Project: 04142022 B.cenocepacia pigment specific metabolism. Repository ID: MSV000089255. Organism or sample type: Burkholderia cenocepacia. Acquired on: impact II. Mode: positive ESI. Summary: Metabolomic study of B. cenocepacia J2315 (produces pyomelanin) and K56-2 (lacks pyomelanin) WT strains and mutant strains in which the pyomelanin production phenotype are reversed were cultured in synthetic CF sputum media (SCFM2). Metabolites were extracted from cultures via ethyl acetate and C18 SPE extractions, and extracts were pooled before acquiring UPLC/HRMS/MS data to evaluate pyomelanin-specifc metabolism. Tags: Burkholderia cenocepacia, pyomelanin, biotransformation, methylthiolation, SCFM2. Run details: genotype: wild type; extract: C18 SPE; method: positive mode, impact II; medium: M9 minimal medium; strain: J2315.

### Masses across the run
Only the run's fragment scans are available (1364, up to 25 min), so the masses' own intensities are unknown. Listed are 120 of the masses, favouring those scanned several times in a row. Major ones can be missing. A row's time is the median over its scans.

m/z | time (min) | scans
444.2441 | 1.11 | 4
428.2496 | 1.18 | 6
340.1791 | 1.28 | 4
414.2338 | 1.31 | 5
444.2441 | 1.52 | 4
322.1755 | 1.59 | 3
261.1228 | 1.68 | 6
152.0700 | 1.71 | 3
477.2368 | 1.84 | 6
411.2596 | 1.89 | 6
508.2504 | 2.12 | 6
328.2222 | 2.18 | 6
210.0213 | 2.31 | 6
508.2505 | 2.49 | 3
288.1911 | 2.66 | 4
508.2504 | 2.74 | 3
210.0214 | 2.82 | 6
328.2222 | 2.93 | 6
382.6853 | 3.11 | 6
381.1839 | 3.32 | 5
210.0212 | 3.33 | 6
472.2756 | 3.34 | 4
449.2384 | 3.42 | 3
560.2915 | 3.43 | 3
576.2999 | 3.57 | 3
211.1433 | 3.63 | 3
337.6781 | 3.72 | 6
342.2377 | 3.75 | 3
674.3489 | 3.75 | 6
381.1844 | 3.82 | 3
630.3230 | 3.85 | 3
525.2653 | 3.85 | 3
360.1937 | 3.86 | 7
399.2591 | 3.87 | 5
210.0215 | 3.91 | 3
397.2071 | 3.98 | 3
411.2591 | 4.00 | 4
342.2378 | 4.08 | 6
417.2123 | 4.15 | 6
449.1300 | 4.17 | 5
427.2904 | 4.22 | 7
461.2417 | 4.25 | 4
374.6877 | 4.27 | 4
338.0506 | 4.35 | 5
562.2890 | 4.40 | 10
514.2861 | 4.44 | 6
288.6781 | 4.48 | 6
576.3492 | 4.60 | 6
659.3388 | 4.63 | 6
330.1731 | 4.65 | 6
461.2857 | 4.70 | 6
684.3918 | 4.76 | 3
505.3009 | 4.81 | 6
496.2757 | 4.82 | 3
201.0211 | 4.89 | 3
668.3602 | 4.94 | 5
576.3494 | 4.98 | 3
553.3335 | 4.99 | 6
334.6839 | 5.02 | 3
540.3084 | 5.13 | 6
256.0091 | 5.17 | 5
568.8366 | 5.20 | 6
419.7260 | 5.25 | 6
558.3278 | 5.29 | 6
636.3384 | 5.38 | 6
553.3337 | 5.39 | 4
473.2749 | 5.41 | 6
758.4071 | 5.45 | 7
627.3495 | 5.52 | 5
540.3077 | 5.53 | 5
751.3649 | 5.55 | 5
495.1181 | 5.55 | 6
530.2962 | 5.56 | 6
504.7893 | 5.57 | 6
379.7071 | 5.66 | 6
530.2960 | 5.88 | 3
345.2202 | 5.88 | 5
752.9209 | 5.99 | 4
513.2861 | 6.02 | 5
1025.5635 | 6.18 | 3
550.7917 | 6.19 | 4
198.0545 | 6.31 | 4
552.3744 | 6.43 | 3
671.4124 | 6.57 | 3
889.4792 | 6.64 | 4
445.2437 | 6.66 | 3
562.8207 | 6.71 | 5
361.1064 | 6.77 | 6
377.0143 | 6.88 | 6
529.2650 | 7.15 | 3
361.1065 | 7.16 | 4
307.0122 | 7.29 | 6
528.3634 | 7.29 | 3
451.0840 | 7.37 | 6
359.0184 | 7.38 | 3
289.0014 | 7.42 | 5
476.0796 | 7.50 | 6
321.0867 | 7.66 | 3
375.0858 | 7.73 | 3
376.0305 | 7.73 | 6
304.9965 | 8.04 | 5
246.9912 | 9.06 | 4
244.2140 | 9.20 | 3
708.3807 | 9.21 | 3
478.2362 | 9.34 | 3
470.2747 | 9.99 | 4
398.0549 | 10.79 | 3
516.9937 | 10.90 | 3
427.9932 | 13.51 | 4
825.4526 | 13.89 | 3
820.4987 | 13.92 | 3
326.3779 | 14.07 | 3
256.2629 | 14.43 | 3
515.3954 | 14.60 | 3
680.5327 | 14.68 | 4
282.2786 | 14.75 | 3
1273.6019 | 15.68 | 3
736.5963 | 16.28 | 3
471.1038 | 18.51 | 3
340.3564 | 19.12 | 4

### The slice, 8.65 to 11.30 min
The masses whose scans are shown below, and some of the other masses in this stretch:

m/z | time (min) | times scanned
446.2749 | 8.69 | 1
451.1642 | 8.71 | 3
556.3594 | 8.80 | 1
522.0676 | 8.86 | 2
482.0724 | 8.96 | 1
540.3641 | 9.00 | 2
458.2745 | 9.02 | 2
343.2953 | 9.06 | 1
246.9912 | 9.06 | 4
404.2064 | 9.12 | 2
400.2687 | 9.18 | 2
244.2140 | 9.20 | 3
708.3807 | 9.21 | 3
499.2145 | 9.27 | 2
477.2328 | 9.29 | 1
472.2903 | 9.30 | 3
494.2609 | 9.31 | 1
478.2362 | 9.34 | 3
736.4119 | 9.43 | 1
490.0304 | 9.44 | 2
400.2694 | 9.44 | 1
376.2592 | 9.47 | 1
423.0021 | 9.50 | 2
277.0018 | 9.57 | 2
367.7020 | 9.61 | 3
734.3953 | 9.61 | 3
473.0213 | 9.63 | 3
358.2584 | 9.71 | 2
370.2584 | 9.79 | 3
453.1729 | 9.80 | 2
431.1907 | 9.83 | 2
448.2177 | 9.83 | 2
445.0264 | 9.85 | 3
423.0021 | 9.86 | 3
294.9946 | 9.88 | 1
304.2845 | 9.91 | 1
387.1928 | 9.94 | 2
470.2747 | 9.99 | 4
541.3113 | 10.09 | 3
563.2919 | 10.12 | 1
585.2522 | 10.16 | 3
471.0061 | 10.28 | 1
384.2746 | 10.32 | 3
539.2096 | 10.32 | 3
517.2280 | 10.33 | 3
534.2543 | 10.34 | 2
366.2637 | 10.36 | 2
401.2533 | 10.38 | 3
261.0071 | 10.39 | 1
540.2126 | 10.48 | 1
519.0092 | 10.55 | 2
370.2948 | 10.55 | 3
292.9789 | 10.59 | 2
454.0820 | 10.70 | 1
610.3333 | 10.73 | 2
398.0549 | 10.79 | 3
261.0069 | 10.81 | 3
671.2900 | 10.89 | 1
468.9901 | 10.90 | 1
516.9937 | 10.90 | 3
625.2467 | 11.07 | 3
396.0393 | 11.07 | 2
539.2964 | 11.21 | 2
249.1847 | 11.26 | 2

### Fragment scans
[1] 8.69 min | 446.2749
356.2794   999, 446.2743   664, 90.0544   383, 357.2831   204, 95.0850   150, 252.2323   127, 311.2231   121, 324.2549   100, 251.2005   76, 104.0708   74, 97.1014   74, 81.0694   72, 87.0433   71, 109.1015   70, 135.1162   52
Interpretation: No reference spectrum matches. No confident formula. Fragments with one fitting formula: 135.1162 C10H15+, 109.1015 C8H13+, 104.0708 C4H10NO2+, 97.1014 C7H13+, 95.0850 C7H11+, 90.0544 C3H8NO2+, 87.0433 C4H7O2+, 81.0694 C6H9+.

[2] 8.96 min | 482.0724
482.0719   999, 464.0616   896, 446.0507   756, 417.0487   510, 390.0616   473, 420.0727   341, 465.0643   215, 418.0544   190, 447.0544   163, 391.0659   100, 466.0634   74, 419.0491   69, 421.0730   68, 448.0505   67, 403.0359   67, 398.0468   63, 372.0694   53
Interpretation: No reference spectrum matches. No confident formula. Mass differences fit H2O to 464.0616, 2 H2O to 446.0507.

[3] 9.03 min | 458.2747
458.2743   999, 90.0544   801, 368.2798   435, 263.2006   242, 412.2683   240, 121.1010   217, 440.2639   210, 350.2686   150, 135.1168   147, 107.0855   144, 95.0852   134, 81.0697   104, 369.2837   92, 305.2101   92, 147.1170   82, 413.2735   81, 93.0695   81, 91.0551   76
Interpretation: Likely formula C23H39NO8 ([M+H]+, ion C23H40NO8+).
Peak formulas, by exact mass: 81.0697 = C6H9+ | 90.0544 = C3H8NO2+ | 93.0695 = C7H9+ | 95.0852 = C7H11+ | 107.0855 = C8H11+ | 121.1010 = C9H13+ | 135.1168 = C10H15+ | 147.1170 = C11H15+ | 263.2006 = C17H27O2+ | 305.2101 = C19H29O3+ | 350.2686 = C21H36NO3+ | 368.2798 = C21H38NO4+ (C2H2O4 lost) | 412.2683 = C22H38NO6+ (CH2O2 lost) | 440.2639 = C23H38NO7+ (H2O lost) | 458.2743 = precursor

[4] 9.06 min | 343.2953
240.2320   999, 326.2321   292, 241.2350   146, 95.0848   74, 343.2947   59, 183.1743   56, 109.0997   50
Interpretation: The ion is C19H39N2O3+. Likely class: Carboxylic acids and derivatives.
Peak formulas, by exact mass: 95.0848 = C7H11+ | 183.1743 = C12H23O+ | 240.2320 = C15H30NO+ | 343.2947 = precursor

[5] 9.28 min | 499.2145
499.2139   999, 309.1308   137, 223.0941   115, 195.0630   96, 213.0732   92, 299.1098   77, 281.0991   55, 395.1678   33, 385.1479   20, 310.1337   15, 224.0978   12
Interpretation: Likely formula C22H36O11 ([M+Na]+, ion C22H36NaO11+). Likely class: Carboxylic acids and derivatives.
Peak formulas, by exact mass: 195.0630 = C8H12NaO4+ | 213.0732 = C8H14NaO5+ | 223.0941 = C10H16NaO4+ | 281.0991 = C12H18NaO6+ | 299.1098 = C12H20NaO7+ | 385.1479 = C18H25O9+ | 499.2139 = precursor
Chance of each structure for C22H36O11 [M+Na]+: CCOC(=O)CC(C)OC(=O)CC(C)OC(=O)CC(C)OC(=O)CC(C)OC(=O)CC(C)O (in silico) (20%) | something else (80%)

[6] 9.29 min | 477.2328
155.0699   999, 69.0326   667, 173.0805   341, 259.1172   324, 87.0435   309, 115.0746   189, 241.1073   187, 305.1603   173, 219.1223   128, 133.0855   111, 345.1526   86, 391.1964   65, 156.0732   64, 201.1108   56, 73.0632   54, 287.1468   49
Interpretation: Appears at about the same time as scan 5, and together they fit one molecule, C22H36O11, as [M+Na]+ there and [M+H]+ here. So this ion is probably C22H37O11+.
Peak formulas, by exact mass: 69.0326 = C4H5O+ | 87.0435 = C4H7O2+ | 115.0746 = C6H11O2+ | 133.0855 = C6H13O3+ | 155.0699 = C8H11O3+ | 173.0805 = C8H13O4+ | 201.1108 = C10H17O4+ | 219.1223 = C10H19O5+ | 241.1073 = C12H17O5+ | 259.1172 = C12H19O6+ | 287.1468 = C14H23O6+ | 345.1526 = C16H25O8+ | 391.1964 = C18H31O9+ (C4H6O2 lost)

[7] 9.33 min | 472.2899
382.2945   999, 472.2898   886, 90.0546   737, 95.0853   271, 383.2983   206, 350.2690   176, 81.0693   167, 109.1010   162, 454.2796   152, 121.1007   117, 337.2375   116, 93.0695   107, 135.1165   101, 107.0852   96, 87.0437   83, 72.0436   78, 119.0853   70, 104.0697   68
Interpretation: The ion is C24H42NO8+.
Peak formulas, by exact mass: 72.0436 = C3H6NO+ | 81.0693 = C6H9+ | 87.0437 = C4H7O2+ | 90.0546 = C3H8NO2+ | 93.0695 = C7H9+ | 95.0853 = C7H11+ | 104.0697 = C4H10NO2+ | 107.0852 = C8H11+ | 109.1010 = C8H13+ | 119.0853 = C9H11+ | 121.1007 = C9H13+ | 135.1165 = C10H15+ | 337.2375 = C20H33O4+ | 350.2690 = C21H36NO3+ | 382.2945 = C22H40NO4+ (C2H2O4 lost) | 454.2796 = C24H40NO7+ (H2O lost) | 472.2898 = precursor

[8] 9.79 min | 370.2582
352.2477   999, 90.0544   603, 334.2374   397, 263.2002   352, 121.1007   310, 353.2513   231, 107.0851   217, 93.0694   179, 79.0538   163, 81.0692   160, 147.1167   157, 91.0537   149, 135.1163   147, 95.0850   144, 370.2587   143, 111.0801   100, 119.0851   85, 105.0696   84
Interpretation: The ion is C20H36NO5+.
Peak formulas, by exact mass: 79.0538 = C6H7+ | 81.0692 = C6H9+ | 90.0544 = C3H8NO2+ | 91.0537 = C7H7+ | 93.0694 = C7H9+ | 95.0850 = C7H11+ | 105.0696 = C8H9+ | 107.0851 = C8H11+ | 111.0801 = C7H11O+ | 119.0851 = C9H11+ | 121.1007 = C9H13+ | 135.1163 = C10H15+ | 147.1167 = C11H15+ | 263.2002 = C17H27O2+ | 334.2374 = C20H32NO3+ (2 H2O lost) | 352.2477 = C20H34NO4+ (H2O lost) | 370.2587 = precursor

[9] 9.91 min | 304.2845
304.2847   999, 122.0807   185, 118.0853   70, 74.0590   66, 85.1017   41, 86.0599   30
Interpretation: The ion is C17H38NO3+.
Peak formulas, by exact mass: 74.0590 = C3H8NO+ | 85.1017 = C6H13+ | 86.0599 = C4H8NO+ | 118.0853 = C5H12NO2+ | 122.0807 = C4H12NO3+ | 304.2847 = precursor

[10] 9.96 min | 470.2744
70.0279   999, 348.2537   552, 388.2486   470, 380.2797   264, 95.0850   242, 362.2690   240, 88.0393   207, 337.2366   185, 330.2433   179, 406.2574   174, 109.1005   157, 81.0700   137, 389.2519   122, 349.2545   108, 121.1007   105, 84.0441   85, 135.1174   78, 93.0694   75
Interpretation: Tentative composition C24H40NO8+.
Peak formulas, by exact mass: 70.0279 = C3H4NO+ | 81.0700 = C6H9+ | 84.0441 = C4H6NO+ | 88.0393 = C3H6NO2+ | 93.0694 = C7H9+ | 95.0850 = C7H11+ | 109.1005 = C8H13+ | 121.1007 = C9H13+ | 337.2366 = C20H33O4+ | 348.2537 = C21H34NO3+ | 362.2690 = C22H36NO3+ | 380.2797 = C22H38NO4+ (C2H2O4 lost) | 388.2486 = C23H34NO4+ | 406.2574 = C23H36NO5+ (CH2O2 + H2O lost)

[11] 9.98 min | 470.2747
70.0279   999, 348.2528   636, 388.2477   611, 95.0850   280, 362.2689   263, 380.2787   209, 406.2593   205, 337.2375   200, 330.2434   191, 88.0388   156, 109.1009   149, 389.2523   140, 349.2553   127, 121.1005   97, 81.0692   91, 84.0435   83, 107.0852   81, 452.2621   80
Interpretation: Tentative composition C24H40NO8+.
Peak formulas, by exact mass: 70.0279 = C3H4NO+ | 81.0692 = C6H9+ | 84.0435 = C4H6NO+ | 88.0388 = C3H6NO2+ | 95.0850 = C7H11+ | 107.0852 = C8H11+ | 109.1009 = C8H13+ | 121.1005 = C9H13+ | 337.2375 = C20H33O4+ | 348.2528 = C21H34NO3+ | 362.2689 = C22H36NO3+ | 380.2787 = C22H38NO4+ (C2H2O4 lost) | 388.2477 = C23H34NO4+ | 406.2593 = C23H36NO5+ (CH2O2 + H2O lost) | 452.2621 = C24H38NO7+ (H2O lost)

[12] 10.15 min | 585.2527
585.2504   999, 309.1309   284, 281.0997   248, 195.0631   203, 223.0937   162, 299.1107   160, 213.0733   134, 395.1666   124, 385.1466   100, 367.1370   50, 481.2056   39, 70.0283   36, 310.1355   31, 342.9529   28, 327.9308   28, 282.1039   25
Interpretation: Likely formula C26H42O13 ([M+Na]+, ion C26H42NaO13+). Likely class: Carboxylic acids and derivatives.
Peak formulas, by exact mass: 213.0733 = C8H14NaO5+ | 223.0937 = C10H16NaO4+ | 299.1107 = C14H19O7+ | 367.1370 = C18H23O8+ | 481.2056 = C24H33O10+ | 585.2504 = precursor
Chance of each structure for C26H42O13 [M+Na]+: CCOC(=O)CC(C)OC(=O)CC(C)OC(=O)CC(C)OC(=O)CC(C)OC(=O)CC(C)OC(=O)CC(C)O (in silico) (15%) | something else (85%)

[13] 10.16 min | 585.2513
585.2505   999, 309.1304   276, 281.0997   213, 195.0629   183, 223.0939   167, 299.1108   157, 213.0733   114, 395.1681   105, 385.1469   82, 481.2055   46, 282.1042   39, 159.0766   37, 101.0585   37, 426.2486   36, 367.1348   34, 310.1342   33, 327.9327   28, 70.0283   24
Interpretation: Likely formula C26H42O13 ([M+Na]+, ion C26H42NaO13+). Likely class: Carboxylic acids and derivatives.
Peak formulas, by exact mass: 101.0585 = C5H9O2+ | 159.0766 = C9H12NaO+ | 195.0629 = C8H12NaO4+ | 213.0733 = C8H14NaO5+ | 223.0939 = C10H16NaO4+ | 299.1108 = C14H19O7+ | 309.1304 = C14H22NaO6+ | 367.1348 = C16H24NaO8+ | 481.2055 = C24H33O10+ | 585.2505 = precursor
Chance of each structure for C26H42O13 [M+Na]+: CCOC(=O)CC(C)OC(=O)CC(C)OC(=O)CC(C)OC(=O)CC(C)OC(=O)CC(C)OC(=O)CC(C)O (in silico) (15%) | something else (85%)

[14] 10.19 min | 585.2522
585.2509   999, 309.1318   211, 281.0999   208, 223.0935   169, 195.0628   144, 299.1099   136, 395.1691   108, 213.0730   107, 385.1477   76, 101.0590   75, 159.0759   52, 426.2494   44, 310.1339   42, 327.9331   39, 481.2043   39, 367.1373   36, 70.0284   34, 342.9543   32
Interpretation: Likely formula C26H42O13 ([M+Na]+, ion C26H42NaO13+). Likely class: Carboxylic acids and derivatives.
Peak formulas, by exact mass: 101.0590 = C5H9O2+ | 195.0628 = C8H12NaO4+ | 213.0730 = C8H14NaO5+ | 223.0935 = C10H16NaO4+ | 281.0999 = C14H17O6+ | 309.1318 = C16H21O6+ | 367.1373 = C18H23O8+ | 385.1477 = C18H25O9+ | 395.1691 = C20H27O8+ | 585.2509 = precursor
Chance of each structure for C26H42O13 [M+Na]+: CCOC(=O)CC(C)OC(=O)CC(C)OC(=O)CC(C)OC(=O)CC(C)OC(=O)CC(C)OC(=O)CC(C)O (in silico) (15%) | something else (85%)

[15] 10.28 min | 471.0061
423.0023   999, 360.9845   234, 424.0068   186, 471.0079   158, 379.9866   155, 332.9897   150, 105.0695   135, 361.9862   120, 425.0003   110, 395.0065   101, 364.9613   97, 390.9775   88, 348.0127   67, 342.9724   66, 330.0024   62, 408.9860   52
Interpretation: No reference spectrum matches. No confident formula. Mass differences fit CH2O2 to 425.0003, CH4S to 423.0023. Fragments with one fitting formula: 105.0695 C8H9+.

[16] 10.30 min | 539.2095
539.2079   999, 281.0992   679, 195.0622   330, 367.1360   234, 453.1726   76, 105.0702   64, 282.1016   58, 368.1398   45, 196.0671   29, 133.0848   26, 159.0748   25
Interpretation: The ion is C24H36NaO12+.
Peak formulas, by exact mass: 105.0702 = C8H9+ | 195.0622 = C8H12NaO4+ | 281.0992 = C12H18NaO6+ | 539.2079 = precursor

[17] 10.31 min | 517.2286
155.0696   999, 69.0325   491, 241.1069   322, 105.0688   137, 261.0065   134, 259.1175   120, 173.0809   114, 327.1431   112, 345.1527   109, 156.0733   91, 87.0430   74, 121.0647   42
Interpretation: The ion is C24H37O12+.
Peak formulas, by exact mass: 69.0325 = C4H5O+ | 87.0430 = C4H7O2+ | 105.0688 = C8H9+ | 121.0647 = C8H9O+ | 155.0696 = C8H11O3+ | 173.0809 = C8H13O4+ | 241.1069 = C12H17O5+ | 259.1175 = C12H19O6+ | 327.1431 = C16H23O7+ | 345.1527 = C16H25O8+

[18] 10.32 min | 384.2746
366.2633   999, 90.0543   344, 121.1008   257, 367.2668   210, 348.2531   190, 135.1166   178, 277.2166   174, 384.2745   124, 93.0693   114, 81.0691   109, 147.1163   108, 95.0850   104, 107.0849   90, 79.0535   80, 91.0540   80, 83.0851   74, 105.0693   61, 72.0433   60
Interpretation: Likely formula C21H37NO5 ([M+H]+, ion C21H38NO5+).
Peak formulas, by exact mass: 72.0433 = C3H6NO+ | 79.0535 = C6H7+ | 81.0691 = C6H9+ | 83.0851 = C6H11+ | 90.0543 = C3H8NO2+ | 91.0540 = C7H7+ | 93.0693 = C7H9+ | 95.0850 = C7H11+ | 105.0693 = C8H9+ | 107.0849 = C8H11+ | 121.1008 = C9H13+ | 135.1166 = C10H15+ | 147.1163 = C11H15+ | 277.2166 = C18H29O2+ | 348.2531 = C21H34NO3+ (2 H2O lost) | 366.2633 = C21H36NO4+ (H2O lost) | 384.2745 = precursor

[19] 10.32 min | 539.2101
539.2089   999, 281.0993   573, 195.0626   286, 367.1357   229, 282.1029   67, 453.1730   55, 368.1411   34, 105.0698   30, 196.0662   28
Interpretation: The ion is C24H36NaO12+.
Peak formulas, by exact mass: 105.0698 = C8H9+ | 195.0626 = C8H12NaO4+ | 281.0993 = C12H18NaO6+ | 539.2089 = precursor

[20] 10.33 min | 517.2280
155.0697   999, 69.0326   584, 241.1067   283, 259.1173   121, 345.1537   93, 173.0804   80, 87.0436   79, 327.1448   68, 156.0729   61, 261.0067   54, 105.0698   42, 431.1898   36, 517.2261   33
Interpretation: Likely formula C24H36O12 ([M+H]+, ion C24H37O12+).
Peak formulas, by exact mass: 69.0326 = C4H5O+ | 87.0436 = C4H7O2+ | 105.0698 = C8H9+ | 155.0697 = C8H11O3+ | 173.0804 = C8H13O4+ | 241.1067 = C12H17O5+ | 259.1173 = C12H19O6+ | 345.1537 = C16H25O8+ | 517.2261 = precursor
Chance of each structure: CC1CC(=O)OC(C)CC(=O)OC(C)CC(=O)OC(C)CC(=O)OC(C)CC(=O)OC(C)CC(=O)O1 as [M+H]+ (49%) | CC(O)CC(=O)OC(C)CC(=O)OC(C)CC(=O)OC(C)CC(=O)OC(C)CC(=O)OC(C)CC(=O)O as [M+H-H2O]+ (13%) | CCC1OC(=O)C(CC)OC(=O)C(CC)OC(=O)C(CC)OC(=O)C(CC)OC(=O)C(CC)OC1=O as [M+H]+ (3%) | something else (35%)

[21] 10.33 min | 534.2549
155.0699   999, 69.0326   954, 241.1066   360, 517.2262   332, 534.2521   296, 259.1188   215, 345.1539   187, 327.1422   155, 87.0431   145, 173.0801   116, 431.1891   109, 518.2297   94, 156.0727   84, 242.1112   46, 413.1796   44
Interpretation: Elutes with scan 20, and the two masses fit one molecule, C24H36O12, as [M+H]+ there and [M+NH4]+ here. The ion is then C24H40NO12+.
Peak formulas, by exact mass: 69.0326 = C4H5O+ | 87.0431 = C4H7O2+ | 155.0699 = C8H11O3+ | 173.0801 = C8H13O4+ | 241.1066 = C12H17O5+ | 259.1188 = C15H17NO3+• | 327.1422 = C16H23O7+ | 345.1539 = C16H25O8+ | 413.1796 = C20H29O9+ | 431.1891 = C20H31O10+ | 517.2262 = C24H37O12+ (NH3 lost) | 534.2521 = precursor

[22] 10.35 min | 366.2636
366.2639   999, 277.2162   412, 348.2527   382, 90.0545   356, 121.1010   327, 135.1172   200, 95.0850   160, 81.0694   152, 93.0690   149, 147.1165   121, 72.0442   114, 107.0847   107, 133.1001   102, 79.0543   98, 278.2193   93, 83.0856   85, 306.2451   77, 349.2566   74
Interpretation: Comes out with scan 18, and together they fit one molecule, C21H37NO5, as [M+H]+ there and [M+H-H2O]+ here. That would make the ion C21H36NO4+.
Peak formulas, by exact mass: 72.0442 = C3H6NO+ | 79.0543 = C6H7+ | 81.0694 = C6H9+ | 83.0856 = C6H11+ | 90.0545 = C3H8NO2+ | 93.0690 = C7H9+ | 95.0850 = C7H11+ | 107.0847 = C8H11+ | 121.1010 = C9H13+ | 133.1001 = C10H13+ | 135.1172 = C10H15+ | 147.1165 = C11H15+ | 277.2162 = C18H29O2+ (C3H7NO2 lost) | 348.2527 = C21H34NO3+ (H2O lost) | 366.2639 = precursor

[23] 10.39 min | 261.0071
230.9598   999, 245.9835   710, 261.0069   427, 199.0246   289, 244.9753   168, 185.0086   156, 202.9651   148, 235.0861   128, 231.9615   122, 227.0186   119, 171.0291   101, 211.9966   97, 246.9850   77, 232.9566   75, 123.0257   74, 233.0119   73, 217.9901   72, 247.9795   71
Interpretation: Likely formula C10H12O2S3 ([M+H]+, ion C10H13O2S3+).
Peak formulas, by exact mass: 123.0257 = C7H7S+ | 171.0291 = C8H11S2+ (C2H2O2S lost) | 185.0086 = C8H9OS2+ (C2H4OS lost) | 199.0246 = C9H11OS2+ (CH2OS lost) | 202.9651 = C7H7OS3+ (C3H6O lost) | 227.0186 = C10H11O2S2+ (H2S lost) | 230.9598 = C8H7O2S3+ (C2H6 lost) | 233.0119 = C9H13OS3+ (CO lost) | 244.9753 = C9H9O2S3+ (CH4 lost) | 245.9835 = C9H10O2S3+• | 261.0069 = precursor

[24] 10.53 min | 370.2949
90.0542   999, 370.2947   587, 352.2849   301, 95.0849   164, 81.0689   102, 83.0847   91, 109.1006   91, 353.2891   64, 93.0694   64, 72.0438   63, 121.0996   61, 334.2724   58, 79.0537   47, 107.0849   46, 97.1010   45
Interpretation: The ion is C21H40NO4+.
Peak formulas, by exact mass: 72.0438 = C3H6NO+ | 79.0537 = C6H7+ | 81.0689 = C6H9+ | 83.0847 = C6H11+ | 90.0542 = C3H8NO2+ | 93.0694 = C7H9+ | 95.0849 = C7H11+ | 97.1010 = C7H13+ | 107.0849 = C8H11+ | 109.1006 = C8H13+ | 334.2724 = C21H36NO2+ (2 H2O lost) | 352.2849 = C21H38NO3+ (H2O lost) | 370.2947 = precursor

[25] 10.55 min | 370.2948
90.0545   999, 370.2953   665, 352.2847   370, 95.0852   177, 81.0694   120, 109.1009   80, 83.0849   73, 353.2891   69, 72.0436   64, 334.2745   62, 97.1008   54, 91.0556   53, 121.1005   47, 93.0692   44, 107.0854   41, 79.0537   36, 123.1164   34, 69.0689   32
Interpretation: The ion is C21H40NO4+.
Peak formulas, by exact mass: 72.0436 = C3H6NO+ | 81.0694 = C6H9+ | 83.0849 = C6H11+ | 90.0545 = C3H8NO2+ | 93.0692 = C7H9+ | 95.0852 = C7H11+ | 97.1008 = C7H13+ | 107.0854 = C8H11+ | 109.1009 = C8H13+ | 121.1005 = C9H13+ | 352.2847 = C21H38NO3+ (H2O lost) | 370.2953 = precursor

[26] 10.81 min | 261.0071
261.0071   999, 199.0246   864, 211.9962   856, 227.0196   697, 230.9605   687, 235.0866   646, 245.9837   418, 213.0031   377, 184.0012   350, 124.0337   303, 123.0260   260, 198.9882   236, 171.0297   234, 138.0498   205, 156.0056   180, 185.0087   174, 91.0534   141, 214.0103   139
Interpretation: The ion is C10H13O2S3+.
Peak formulas, by exact mass: 91.0534 = C7H7+ | 123.0260 = C7H7S+ | 124.0337 = C7H8S+• | 138.0498 = C8H10S+• | 156.0056 = C7H8S2+• | 171.0297 = C8H11S2+ (C2H2O2S lost) | 184.0012 = C8H8OS2+• | 185.0087 = C8H9OS2+ (C2H4OS lost) | 198.9882 = C8H7O2S2+ (C2H6S lost) | 199.0246 = C9H11OS2+ (CH2OS lost) | 211.9962 = C9H8O2S2+• | 213.0031 = C9H9O2S2+ (CH4S lost) | 214.0103 = C9H10O2S2+• | 227.0196 = C10H11O2S2+ (H2S lost) | 230.9605 = C8H7O2S3+ (C2H6 lost) | 245.9837 = C9H10O2S3+• | 261.0071 = precursor

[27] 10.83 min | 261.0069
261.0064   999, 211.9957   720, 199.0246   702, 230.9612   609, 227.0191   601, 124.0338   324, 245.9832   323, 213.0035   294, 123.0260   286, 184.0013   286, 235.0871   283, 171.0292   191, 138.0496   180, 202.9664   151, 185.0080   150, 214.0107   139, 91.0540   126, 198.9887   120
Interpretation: Likely formula C10H12O2S3 ([M+H]+, ion C10H13O2S3+).
Peak formulas, by exact mass: 91.0540 = C7H7+ | 123.0260 = C7H7S+ | 124.0338 = C7H8S+• | 138.0496 = C8H10S+• | 171.0292 = C8H11S2+ (C2H2O2S lost) | 184.0013 = C8H8OS2+• | 185.0080 = C8H9OS2+ (C2H4OS lost) | 199.0246 = C9H11OS2+ (CH2OS lost) | 211.9957 = C9H8O2S2+• | 213.0035 = C9H9O2S2+ (CH4S lost) | 214.0107 = C9H10O2S2+• | 227.0191 = C10H11O2S2+ (H2S lost) | 245.9832 = C9H10O2S3+• | 261.0064 = precursor

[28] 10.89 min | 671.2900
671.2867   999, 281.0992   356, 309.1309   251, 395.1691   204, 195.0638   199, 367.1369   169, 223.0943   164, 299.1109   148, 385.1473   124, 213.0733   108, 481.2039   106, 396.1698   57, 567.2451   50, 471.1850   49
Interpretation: Likely formula C30H48O15 ([M+Na]+, ion C30H48NaO15+). Likely class: Carboxylic acids and derivatives.
Peak formulas, by exact mass: 195.0638 = C10H11O4+ | 213.0733 = C8H14NaO5+ | 223.0943 = C10H16NaO4+ | 281.0992 = C12H18NaO6+ | 299.1109 = C14H19O7+ | 367.1369 = C18H23O8+ | 395.1691 = C20H27O8+ | 471.1850 = C22H31O11+ | 671.2867 = precursor

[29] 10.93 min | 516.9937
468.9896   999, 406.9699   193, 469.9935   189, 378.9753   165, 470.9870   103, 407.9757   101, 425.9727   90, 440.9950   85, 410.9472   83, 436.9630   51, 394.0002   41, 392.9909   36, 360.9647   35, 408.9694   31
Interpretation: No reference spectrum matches. No confident formula. Mass differences fit CH2O2 to 470.9870, CH4S to 468.9896.

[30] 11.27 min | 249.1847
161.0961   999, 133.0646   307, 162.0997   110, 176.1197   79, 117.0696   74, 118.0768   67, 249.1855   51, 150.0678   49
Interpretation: The ion is C16H25O2+.
Peak formulas, by exact mass: 117.0696 = C9H9+ | 133.0646 = C9H9O+ | 161.0961 = C11H13O+ (C5H12O lost) | 249.1855 = precursor

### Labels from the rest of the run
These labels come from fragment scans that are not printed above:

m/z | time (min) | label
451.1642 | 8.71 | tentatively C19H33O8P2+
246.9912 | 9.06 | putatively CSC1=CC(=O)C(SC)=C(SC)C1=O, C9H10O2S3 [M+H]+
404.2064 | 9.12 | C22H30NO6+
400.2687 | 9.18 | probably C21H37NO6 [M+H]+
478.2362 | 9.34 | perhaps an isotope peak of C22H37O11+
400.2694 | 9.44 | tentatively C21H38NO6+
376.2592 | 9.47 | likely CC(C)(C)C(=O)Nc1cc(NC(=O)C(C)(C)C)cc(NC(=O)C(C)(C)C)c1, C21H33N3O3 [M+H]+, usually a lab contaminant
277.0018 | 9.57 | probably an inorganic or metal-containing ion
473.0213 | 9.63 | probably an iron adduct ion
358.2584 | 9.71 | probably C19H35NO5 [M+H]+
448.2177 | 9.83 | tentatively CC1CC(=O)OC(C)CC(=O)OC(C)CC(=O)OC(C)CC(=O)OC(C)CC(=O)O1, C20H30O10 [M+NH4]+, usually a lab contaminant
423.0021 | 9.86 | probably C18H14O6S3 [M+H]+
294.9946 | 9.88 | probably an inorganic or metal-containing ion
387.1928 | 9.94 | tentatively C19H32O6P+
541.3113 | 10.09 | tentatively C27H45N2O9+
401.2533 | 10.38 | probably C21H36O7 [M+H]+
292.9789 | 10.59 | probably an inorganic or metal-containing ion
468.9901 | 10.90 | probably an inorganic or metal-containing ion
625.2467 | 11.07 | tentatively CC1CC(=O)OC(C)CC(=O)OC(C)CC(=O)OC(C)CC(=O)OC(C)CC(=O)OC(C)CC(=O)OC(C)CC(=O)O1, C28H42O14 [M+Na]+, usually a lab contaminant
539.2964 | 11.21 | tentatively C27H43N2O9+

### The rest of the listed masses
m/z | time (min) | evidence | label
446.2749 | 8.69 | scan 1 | unassigned
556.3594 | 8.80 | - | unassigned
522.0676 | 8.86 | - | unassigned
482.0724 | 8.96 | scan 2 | unassigned
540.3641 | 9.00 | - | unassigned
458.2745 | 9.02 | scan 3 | probably C23H39NO8 [M+H]+
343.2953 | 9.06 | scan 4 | C19H39N2O3+
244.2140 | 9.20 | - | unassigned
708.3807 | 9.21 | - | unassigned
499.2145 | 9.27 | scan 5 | probably C22H36O11 [M+Na]+
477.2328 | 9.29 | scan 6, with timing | probably [M+H]+ of the molecule that gives 499.2145 (C22H36O11)
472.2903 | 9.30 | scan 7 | C24H42NO8+
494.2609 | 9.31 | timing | probably [M+NH4]+ of the molecule that gives 499.2145 (C22H36O11)
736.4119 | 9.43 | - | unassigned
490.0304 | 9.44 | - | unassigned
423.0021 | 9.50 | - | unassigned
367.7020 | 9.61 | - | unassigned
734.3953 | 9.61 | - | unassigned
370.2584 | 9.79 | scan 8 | C20H36NO5+
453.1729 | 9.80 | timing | probably [M+Na]+ of the molecule that gives 448.2177 (C20H30O10), usually a lab contaminant
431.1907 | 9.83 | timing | probably [M+H]+ of the molecule that gives 448.2177 (C20H30O10), usually a lab contaminant
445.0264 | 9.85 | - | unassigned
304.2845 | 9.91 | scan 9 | C17H38NO3+
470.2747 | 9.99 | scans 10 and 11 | tentatively C24H40NO8+
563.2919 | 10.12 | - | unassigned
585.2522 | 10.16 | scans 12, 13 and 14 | probably C26H42O13 [M+Na]+
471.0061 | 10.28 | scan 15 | unassigned
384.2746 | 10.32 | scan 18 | probably C21H37NO5 [M+H]+
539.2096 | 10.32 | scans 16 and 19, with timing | probably [M+Na]+ of the molecule that gives 517.2280 (C24H36O12)
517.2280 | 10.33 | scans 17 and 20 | probably C24H36O12 [M+H]+
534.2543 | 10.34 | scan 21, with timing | probably [M+NH4]+ of the molecule that gives 517.2280 (C24H36O12)
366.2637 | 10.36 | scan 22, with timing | probably [M+H-H2O]+ of the molecule that gives 384.2746 (C21H37NO5)
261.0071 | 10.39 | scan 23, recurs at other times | probably C10H12O2S3 [M+H]+ (perhaps background, or a peak's tail)
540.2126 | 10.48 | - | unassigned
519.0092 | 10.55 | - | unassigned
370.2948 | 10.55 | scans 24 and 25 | C21H40NO4+
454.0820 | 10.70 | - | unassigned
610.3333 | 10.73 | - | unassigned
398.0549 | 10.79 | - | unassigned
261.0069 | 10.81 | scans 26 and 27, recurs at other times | probably C10H12O2S3 [M+H]+ (perhaps background, or a peak's tail)
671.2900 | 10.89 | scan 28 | probably C30H48O15 [M+Na]+
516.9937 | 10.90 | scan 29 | unassigned
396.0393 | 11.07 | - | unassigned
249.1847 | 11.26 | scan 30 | C16H25O2+

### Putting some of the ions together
- At 9.27 min, 3 masses probably come from one molecule, C22H36O11: 499.2145 [M+Na]+, 477.2328 [M+H]+ and 494.2609 [M+NH4]+.
- At 9.83 min, 3 masses probably come from one molecule, tentatively CC1CC(=O)OC(C)CC(=O)OC(C)CC(=O)OC(C)CC(=O)OC(C)CC(=O)O1 (C20H30O10), usually a lab contaminant: 448.2177 [M+NH4]+, 431.1907 [M+H]+ and 453.1729 [M+Na]+.
- At 10.32 min, 2 masses probably come from one molecule, C21H37NO5: 384.2746 [M+H]+ and 366.2637 [M+H-H2O]+.
- At 10.33 min, 3 masses probably come from one molecule, C24H36O12: 517.2280 [M+H]+, 539.2096 [M+Na]+ and 534.2543 [M+NH4]+.